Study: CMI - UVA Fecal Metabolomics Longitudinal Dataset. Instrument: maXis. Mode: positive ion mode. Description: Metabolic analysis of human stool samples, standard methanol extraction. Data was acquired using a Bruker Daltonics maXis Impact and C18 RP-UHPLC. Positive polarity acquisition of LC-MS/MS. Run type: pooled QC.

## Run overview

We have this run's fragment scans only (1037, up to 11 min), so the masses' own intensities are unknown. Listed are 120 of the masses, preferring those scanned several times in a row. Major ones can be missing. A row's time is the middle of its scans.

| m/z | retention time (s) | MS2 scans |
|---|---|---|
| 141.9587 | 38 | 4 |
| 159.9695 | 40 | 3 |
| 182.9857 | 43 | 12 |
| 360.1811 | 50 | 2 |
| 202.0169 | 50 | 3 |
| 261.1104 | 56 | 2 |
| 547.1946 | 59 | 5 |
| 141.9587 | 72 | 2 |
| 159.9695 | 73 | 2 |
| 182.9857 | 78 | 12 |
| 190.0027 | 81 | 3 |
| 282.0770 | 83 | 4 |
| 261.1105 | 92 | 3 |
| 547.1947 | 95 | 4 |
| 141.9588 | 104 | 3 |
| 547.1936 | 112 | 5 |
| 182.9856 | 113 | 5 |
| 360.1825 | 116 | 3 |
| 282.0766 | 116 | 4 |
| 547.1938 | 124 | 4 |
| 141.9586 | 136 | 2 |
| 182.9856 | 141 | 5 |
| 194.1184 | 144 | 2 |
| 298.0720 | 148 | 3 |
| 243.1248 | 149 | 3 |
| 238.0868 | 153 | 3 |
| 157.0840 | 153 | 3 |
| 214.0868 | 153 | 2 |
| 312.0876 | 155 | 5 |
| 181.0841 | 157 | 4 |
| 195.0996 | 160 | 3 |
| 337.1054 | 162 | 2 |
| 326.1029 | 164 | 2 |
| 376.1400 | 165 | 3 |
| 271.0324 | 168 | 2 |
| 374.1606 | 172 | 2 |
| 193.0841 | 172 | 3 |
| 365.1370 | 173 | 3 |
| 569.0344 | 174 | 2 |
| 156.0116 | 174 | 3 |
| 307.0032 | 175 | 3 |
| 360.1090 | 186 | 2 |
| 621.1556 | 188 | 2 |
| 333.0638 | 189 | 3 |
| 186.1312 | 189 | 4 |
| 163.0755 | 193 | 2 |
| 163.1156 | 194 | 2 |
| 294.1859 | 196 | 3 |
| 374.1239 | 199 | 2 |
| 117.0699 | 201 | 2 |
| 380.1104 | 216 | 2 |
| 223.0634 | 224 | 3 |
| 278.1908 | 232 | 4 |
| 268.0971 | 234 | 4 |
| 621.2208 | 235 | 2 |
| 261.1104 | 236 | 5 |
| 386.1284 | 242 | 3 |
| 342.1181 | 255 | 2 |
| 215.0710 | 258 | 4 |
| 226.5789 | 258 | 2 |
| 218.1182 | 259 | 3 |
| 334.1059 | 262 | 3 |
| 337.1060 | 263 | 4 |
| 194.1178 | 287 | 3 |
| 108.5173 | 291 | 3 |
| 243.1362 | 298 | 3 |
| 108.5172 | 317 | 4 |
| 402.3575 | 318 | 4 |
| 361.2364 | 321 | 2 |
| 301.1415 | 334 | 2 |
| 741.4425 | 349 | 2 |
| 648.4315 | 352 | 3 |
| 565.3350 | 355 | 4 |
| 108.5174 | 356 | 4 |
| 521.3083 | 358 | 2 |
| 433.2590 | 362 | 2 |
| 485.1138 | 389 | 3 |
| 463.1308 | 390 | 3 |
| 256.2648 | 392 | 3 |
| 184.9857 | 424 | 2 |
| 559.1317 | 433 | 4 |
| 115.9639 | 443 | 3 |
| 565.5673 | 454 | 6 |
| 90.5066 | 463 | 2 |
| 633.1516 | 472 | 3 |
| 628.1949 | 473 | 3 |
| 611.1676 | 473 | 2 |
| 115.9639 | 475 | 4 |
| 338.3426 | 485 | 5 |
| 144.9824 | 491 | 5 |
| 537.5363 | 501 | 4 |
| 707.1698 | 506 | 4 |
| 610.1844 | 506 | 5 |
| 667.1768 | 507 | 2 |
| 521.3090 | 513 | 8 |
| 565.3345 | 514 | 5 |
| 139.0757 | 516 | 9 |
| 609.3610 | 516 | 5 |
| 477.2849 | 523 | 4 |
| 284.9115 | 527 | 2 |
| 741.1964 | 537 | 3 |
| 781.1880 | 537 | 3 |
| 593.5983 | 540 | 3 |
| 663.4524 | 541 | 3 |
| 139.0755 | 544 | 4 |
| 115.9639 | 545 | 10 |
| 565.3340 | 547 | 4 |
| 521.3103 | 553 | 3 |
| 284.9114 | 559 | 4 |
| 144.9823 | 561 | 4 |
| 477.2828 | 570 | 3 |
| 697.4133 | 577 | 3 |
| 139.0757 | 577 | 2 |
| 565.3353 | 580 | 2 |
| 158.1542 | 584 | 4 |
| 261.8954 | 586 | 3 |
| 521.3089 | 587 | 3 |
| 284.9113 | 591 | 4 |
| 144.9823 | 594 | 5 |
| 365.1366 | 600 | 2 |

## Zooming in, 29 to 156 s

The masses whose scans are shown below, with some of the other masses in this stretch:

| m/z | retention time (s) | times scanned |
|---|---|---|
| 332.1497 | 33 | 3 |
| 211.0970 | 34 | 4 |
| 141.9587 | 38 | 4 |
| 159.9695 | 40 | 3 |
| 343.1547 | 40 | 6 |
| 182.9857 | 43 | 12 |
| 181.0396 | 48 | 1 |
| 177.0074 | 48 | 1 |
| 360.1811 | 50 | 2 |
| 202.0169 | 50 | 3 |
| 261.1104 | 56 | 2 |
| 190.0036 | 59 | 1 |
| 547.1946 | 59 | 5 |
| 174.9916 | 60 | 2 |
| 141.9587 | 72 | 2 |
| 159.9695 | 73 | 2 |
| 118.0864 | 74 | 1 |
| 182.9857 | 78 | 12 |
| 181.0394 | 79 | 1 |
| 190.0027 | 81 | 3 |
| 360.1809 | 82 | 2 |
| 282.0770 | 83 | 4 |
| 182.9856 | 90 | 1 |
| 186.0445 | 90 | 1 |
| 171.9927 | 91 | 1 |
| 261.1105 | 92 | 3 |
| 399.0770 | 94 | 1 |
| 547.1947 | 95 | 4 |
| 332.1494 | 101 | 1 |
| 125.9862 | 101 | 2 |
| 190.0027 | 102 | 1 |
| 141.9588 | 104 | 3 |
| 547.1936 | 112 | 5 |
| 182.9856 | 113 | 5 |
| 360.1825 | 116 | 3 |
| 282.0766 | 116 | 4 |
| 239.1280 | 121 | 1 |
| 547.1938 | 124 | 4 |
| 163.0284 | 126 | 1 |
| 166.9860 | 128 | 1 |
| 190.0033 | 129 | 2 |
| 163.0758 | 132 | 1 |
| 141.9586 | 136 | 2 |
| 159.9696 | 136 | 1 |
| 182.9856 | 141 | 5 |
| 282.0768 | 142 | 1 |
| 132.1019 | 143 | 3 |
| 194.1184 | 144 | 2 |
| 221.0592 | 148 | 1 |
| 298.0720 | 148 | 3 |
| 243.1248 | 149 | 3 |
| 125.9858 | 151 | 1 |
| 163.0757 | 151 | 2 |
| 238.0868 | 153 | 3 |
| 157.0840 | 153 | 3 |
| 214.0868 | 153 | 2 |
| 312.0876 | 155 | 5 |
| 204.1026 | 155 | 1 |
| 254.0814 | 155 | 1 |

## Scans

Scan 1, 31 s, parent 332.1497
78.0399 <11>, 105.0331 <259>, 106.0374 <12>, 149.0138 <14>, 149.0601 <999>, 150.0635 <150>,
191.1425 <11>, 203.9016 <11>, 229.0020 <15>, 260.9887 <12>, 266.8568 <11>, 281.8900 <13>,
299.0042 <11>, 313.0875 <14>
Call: [M+NH4]+ of C18H18O5: Diethylene glycol dibenzoate, O=C(OCCOCCOC(=O)c1ccccc1)c1ccccc1. Confidence 0.97. Class: Benzene and substituted derivatives.
Structure candidates for C18H18O5 [M+NH4]+, most likely first: Diethylene glycol dibenzoate, O=C(OCCOCCOC(=O)c1ccccc1)c1ccccc1 97%; something else 3%
Peaks: 105.0331: C7H5O+ benzoyl; 149.0601: C9H9O2+

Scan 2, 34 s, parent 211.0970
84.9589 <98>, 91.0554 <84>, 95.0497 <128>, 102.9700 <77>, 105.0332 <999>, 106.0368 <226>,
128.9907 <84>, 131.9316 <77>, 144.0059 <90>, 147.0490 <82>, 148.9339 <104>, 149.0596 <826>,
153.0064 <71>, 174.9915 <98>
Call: C11H15O4+; most likely C11H14O4 as [M+H]+. No structure assigned. Confidence 0.95. Class: Benzene and substituted derivatives.
Structure candidates for C11H14O4 [M+H]+, most likely first: 2-(2-Hydroxyethoxy)ethyl benzoate, O=C(OCCOCCO)c1ccccc1 38%; 2-(methoxymethoxy)ethyl benzoate, COCOCCOC(=O)c1ccccc1 4%; something else 58%
Peaks: 95.0497: C6H7O+; 105.0332: C7H5O+; 149.0596: C9H9O2+ loss of C2H6O2

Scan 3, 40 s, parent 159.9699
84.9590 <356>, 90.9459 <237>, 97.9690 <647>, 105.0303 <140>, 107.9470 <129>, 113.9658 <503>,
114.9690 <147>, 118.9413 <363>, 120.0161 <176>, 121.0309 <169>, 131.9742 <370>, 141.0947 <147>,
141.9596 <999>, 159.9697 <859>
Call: Reads as inorganic or metal-containing ion. Confidence 0.80.

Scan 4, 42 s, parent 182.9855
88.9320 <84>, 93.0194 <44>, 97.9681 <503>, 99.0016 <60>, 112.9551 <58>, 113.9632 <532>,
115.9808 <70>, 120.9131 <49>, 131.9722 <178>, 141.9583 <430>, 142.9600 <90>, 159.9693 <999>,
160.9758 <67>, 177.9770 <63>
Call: Reads as inorganic or metal-containing ion. Confidence 0.80.

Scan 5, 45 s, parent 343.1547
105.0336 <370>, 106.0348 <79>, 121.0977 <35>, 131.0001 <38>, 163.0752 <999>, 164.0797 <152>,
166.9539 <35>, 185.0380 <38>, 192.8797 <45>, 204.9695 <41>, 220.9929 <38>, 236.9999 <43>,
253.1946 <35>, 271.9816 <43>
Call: Tentatively Di(propylene glycol) dibenzoate, CC(COCC(C)OC(=O)c1ccccc1)OC(=O)c1ccccc1 or a related isomer (C20H22O5, [M+H]+). This scan alone may not settle the call. Confidence 0.69.
Structure candidates for C20H22O5 [M+H]+, most likely first: Di(propylene glycol) dibenzoate, CC(COCC(C)OC(=O)c1ccccc1)OC(=O)c1ccccc1 38%; 2-(2-benzoyloxypropoxy)propyl benzoate, CC(COC(=O)c1ccccc1)OCC(C)OC(=O)c1ccccc1 20%; 3-(3-benzoyloxypropoxy)propyl benzoate, O=C(OCCCOCCCOC(=O)c1ccccc1)c1ccccc1 10%; something else 32%
Peaks: 105.0336: C7H5O+; 163.0752: C10H11O2+

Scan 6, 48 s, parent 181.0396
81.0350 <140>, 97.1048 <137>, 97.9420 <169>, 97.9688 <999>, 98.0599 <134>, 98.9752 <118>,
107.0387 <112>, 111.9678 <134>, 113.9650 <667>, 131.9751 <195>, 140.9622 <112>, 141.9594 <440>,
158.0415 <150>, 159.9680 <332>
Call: Reads as inorganic or metal-containing ion. This scan alone may not settle the call. Confidence 0.70.

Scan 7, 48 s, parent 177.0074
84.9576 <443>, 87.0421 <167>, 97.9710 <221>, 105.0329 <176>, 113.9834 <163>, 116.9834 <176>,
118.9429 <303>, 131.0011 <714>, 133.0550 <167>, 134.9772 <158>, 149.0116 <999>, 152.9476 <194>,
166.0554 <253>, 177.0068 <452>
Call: Neutral losses: CO to 149.0116, CH2O2 to 131.0011.

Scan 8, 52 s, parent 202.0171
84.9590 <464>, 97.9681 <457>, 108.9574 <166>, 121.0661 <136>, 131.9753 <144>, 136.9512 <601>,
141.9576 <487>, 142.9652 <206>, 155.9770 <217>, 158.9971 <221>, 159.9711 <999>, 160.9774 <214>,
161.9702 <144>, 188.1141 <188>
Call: Neutral losses: C3H6 to 159.9711.

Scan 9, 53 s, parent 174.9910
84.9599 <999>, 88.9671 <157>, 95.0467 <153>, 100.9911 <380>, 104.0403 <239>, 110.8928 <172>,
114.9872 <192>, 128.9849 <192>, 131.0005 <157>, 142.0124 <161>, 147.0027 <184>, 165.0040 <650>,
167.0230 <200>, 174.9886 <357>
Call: Neutral losses: CO2 to 131.0005, CH2O2 to 128.9849, C2H2O3 to 100.9911. Small ions: 142.0124 C5H4NO4+.

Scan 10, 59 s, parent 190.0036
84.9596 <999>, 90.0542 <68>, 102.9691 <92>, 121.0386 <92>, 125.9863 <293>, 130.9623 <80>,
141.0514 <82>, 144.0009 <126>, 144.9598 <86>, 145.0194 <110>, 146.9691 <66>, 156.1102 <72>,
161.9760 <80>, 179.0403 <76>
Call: Neutral losses: CH2O2 + H2O to 125.9863.

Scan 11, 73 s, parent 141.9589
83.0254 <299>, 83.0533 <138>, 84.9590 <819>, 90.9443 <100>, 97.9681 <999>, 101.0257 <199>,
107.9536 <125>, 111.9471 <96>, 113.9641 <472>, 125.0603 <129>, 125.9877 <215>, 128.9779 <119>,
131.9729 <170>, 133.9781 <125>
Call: Reads as inorganic or metal-containing ion. Confidence 0.80.

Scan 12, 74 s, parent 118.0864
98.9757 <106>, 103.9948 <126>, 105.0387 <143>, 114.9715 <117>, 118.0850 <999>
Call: The ion is C5H12NO2+.

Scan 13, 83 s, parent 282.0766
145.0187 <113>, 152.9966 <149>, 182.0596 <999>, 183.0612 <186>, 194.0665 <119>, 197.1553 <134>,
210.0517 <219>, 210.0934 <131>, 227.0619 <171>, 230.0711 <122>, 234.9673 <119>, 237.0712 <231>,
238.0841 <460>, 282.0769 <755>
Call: Ion formula probably C16H12NO4+.

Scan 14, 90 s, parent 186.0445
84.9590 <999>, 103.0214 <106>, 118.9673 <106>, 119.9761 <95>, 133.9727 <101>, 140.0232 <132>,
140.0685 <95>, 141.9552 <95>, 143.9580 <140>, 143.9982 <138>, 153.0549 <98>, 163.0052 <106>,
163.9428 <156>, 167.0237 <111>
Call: Neutral losses: C3H6 to 143.9982.

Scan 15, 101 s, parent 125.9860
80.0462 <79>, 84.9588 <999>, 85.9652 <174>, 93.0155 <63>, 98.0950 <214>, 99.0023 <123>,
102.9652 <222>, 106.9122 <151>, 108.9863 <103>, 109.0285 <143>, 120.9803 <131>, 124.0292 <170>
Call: Reads as inorganic or metal-containing ion. This scan alone may not settle the call. Confidence 0.67.

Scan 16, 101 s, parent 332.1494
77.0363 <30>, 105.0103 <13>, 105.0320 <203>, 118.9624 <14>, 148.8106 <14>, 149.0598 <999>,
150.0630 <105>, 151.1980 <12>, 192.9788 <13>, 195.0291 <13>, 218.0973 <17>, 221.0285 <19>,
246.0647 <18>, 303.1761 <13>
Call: Ion formula probably C18H22NO5+. Another ion of the same compound would help confirm this. Confidence 0.80.
Peaks: 149.0598: C9H9O2+

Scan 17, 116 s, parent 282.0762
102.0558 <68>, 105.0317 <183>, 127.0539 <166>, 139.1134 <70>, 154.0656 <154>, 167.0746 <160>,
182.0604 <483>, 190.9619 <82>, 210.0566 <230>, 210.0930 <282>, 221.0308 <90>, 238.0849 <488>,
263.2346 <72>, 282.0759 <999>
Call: C16H12NO4+; most likely C16H11NO4 as [M+H]+. No structure assigned.

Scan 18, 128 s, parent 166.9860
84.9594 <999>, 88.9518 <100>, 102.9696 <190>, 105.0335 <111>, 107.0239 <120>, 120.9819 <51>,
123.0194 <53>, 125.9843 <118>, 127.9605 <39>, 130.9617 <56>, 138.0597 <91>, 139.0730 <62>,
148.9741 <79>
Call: Reads as inorganic or metal-containing ion. Confidence 0.80.

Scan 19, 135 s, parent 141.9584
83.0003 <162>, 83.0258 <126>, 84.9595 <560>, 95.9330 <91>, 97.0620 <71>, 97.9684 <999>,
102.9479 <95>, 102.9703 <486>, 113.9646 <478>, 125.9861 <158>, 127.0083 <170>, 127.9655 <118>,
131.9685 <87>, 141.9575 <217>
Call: Reads as inorganic or metal-containing ion. Confidence 0.80.

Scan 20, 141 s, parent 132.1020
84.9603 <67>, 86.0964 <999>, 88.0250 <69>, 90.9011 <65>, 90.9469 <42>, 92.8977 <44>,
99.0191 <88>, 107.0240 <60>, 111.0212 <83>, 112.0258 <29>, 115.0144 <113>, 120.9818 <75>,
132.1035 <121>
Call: C6H14NO2+; most likely C6H13NO2 as [M+H]+. No structure assigned. Confidence 0.93. Class: Carboxylic acids and derivatives.
Peaks: 86.0964: C5H12N+ loss of CH2O2; 132.1035: C6H14NO2+ (precursor)

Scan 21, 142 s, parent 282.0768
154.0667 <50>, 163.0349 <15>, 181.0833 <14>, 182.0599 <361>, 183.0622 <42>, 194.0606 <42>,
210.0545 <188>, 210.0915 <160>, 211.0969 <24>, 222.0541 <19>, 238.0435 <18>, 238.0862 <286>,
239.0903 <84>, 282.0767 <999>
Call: Ion formula probably C16H12NO4+. Confidence 0.66.
Peaks: 182.0599: C12H8NO+; 194.0606: C13H8NO+ loss of C3H4O3; 210.0545: C13H8NO2+ loss of C3H4O2; 210.0915: C14H12NO+ loss of C2O3; 222.0541: C14H8NO2+ loss of C2H4O2; 238.0862: C15H12NO2+ loss of CO2; 282.0767: C16H12NO4+ (precursor)

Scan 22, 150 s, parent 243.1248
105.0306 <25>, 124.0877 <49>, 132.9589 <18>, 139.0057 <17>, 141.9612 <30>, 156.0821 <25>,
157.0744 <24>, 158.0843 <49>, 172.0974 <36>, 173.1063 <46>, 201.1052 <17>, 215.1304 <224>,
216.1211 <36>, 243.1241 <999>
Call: Candidate ion formulas, none certain: C13H15N4O+ 0.22. Neutral losses: CO to 215.1304.

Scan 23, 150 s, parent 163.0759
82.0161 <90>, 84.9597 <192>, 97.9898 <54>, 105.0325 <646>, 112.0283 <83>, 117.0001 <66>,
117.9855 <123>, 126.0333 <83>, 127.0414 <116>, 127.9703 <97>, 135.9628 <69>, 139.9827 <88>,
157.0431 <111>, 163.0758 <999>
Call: Ion formula probably C10H11O2+. Possibly formed in the source.

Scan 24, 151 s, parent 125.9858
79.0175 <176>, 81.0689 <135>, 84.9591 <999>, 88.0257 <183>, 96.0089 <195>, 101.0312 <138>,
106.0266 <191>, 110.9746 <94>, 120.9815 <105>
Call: Small ions: 79.0175 C5H3O+.

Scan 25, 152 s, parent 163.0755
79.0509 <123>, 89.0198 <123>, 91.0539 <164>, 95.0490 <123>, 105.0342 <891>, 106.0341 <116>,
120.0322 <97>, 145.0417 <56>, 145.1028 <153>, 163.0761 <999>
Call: The ion is C10H11O2+. Possibly formed in the source. Confidence 1.00.
Peaks: 91.0539: C7H7+ loss of C3H4O2; 95.0490: C6H7O+ loss of C4H4O; 105.0342: C7H5O+ loss of C3H6O; 163.0761: C10H11O2+ (precursor)

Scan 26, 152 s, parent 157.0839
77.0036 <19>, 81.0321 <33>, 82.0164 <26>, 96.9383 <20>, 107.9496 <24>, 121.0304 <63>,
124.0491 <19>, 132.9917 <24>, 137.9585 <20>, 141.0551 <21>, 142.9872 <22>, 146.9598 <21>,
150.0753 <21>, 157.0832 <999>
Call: Ion formula probably C6H14NaO3+.

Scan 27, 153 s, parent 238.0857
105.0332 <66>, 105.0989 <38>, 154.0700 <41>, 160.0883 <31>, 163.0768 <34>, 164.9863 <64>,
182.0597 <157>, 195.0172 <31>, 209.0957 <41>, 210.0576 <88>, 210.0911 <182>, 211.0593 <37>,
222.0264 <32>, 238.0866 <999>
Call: Ion formula probably C15H12NO2+.

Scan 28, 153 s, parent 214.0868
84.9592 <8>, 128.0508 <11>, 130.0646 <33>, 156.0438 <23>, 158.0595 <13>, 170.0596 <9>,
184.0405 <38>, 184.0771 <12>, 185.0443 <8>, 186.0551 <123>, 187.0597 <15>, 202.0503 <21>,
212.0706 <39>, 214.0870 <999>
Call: The ion is C13H12NO2+. Confidence 1.00.
Peaks: 130.0646: C9H8N+ loss of C4H4O2; 156.0438: C10H6NO+ loss of C3H6O; 158.0595: C10H8NO+ loss of C3H4O; 170.0596: C11H8NO+ loss of C2H4O; 184.0405: C11H6NO2+ loss of C2H6; 186.0551: C11H8NO2+ loss of C2H4; 214.0870: C13H12NO2+ (precursor)

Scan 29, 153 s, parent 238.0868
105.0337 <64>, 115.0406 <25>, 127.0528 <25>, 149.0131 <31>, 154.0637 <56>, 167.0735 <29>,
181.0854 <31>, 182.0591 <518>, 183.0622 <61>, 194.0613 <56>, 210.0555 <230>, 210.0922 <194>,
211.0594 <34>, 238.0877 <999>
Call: The ion is C15H12NO2+. Confidence 0.99.
Peaks: 105.0337: C7H5O+; 182.0591: C12H8NO+ loss of C3H4O; 194.0613: C13H8NO+ loss of C2H4O; 210.0555: C13H8NO2+ loss of C2H4; 210.0922: C14H12NO+ loss of CO; 238.0877: C15H12NO2+ (precursor)

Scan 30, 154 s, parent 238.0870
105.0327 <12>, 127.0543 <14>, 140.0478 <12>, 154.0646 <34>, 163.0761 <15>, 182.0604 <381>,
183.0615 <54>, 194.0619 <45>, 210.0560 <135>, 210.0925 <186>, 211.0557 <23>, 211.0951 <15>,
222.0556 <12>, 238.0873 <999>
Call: The ion is C15H12NO2+. Confidence 0.99.
Peaks: 154.0646: C11H8N+ loss of C4H4O2; 182.0604: C12H8NO+ loss of C3H4O; 210.0560: C13H8NO2+ loss of C2H4; 210.0925: C14H12NO+ loss of CO; 238.0873: C15H12NO2+ (precursor)

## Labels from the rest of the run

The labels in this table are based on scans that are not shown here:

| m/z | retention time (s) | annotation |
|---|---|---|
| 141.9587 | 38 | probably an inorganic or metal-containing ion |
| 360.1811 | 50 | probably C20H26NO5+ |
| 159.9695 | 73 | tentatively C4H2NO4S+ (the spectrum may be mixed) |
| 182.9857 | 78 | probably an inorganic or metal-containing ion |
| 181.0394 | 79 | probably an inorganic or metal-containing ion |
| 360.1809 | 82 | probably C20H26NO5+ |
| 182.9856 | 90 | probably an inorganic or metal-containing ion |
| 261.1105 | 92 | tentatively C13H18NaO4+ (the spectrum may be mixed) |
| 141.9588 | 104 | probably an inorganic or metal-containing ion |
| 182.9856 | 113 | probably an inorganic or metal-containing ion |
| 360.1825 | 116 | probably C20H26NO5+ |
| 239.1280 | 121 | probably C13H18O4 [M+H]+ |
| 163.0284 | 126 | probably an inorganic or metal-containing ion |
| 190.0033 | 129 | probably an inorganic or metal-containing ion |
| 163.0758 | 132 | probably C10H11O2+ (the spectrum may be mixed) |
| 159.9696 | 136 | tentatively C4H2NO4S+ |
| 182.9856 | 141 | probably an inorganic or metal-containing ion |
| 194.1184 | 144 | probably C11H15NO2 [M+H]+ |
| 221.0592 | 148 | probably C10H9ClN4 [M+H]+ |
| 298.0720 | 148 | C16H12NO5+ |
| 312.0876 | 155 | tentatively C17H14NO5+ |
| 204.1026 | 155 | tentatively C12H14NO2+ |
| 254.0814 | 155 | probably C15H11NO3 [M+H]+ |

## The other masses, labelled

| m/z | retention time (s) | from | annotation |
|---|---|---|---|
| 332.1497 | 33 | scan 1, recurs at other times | Diethylene glycol dibenzoate, C18H18O5 [M+NH4]+, usually a lab contaminant (perhaps background, or a peak's tail) |
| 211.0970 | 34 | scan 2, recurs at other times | probably C11H14O4 [M+H]+ (perhaps background, or a peak's tail) |
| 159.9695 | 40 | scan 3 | probably an inorganic or metal-containing ion |
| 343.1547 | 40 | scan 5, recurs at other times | tentatively Di(propylene glycol) dibenzoate or an isomer, C20H22O5 [M+H]+, usually a lab contaminant (perhaps background, or a peak's tail) |
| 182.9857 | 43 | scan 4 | probably an inorganic or metal-containing ion |
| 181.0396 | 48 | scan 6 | probably an inorganic or metal-containing ion |
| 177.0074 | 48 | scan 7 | unknown |
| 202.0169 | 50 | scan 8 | unknown |
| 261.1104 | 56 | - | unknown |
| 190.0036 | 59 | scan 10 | unknown |
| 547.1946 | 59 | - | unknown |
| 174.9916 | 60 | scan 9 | unknown |
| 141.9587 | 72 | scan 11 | probably an inorganic or metal-containing ion |
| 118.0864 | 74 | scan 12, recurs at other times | probably C5H12NO2+ (perhaps background, or a peak's tail) |
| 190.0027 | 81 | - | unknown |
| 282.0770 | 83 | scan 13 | tentatively C16H12NO4+ |
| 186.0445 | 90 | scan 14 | unknown |
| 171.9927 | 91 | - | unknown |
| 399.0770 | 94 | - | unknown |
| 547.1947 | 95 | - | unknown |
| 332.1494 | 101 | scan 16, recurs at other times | tentatively C18H22NO5+ (perhaps background, or a peak's tail) |
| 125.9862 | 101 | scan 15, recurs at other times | probably an inorganic or metal-containing ion (perhaps background, or a peak's tail) |
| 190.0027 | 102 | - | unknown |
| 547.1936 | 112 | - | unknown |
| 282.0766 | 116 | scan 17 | probably C16H11NO4 [M+H]+ |
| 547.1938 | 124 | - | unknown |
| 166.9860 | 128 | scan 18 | probably an inorganic or metal-containing ion |
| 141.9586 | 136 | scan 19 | probably an inorganic or metal-containing ion |
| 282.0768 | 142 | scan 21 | tentatively C16H12NO4+ |
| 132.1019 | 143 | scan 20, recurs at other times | probably C6H13NO2 [M+H]+ (perhaps background, or a peak's tail) |
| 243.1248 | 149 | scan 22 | unknown |
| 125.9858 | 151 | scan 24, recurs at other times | unknown (perhaps background, or a peak's tail) |
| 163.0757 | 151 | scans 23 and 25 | tentatively C10H11O2+ |
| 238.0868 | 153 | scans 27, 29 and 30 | tentatively C15H12NO2+ |
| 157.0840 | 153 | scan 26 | tentatively C6H14NaO3+ |
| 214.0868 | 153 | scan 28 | C13H12NO2+ |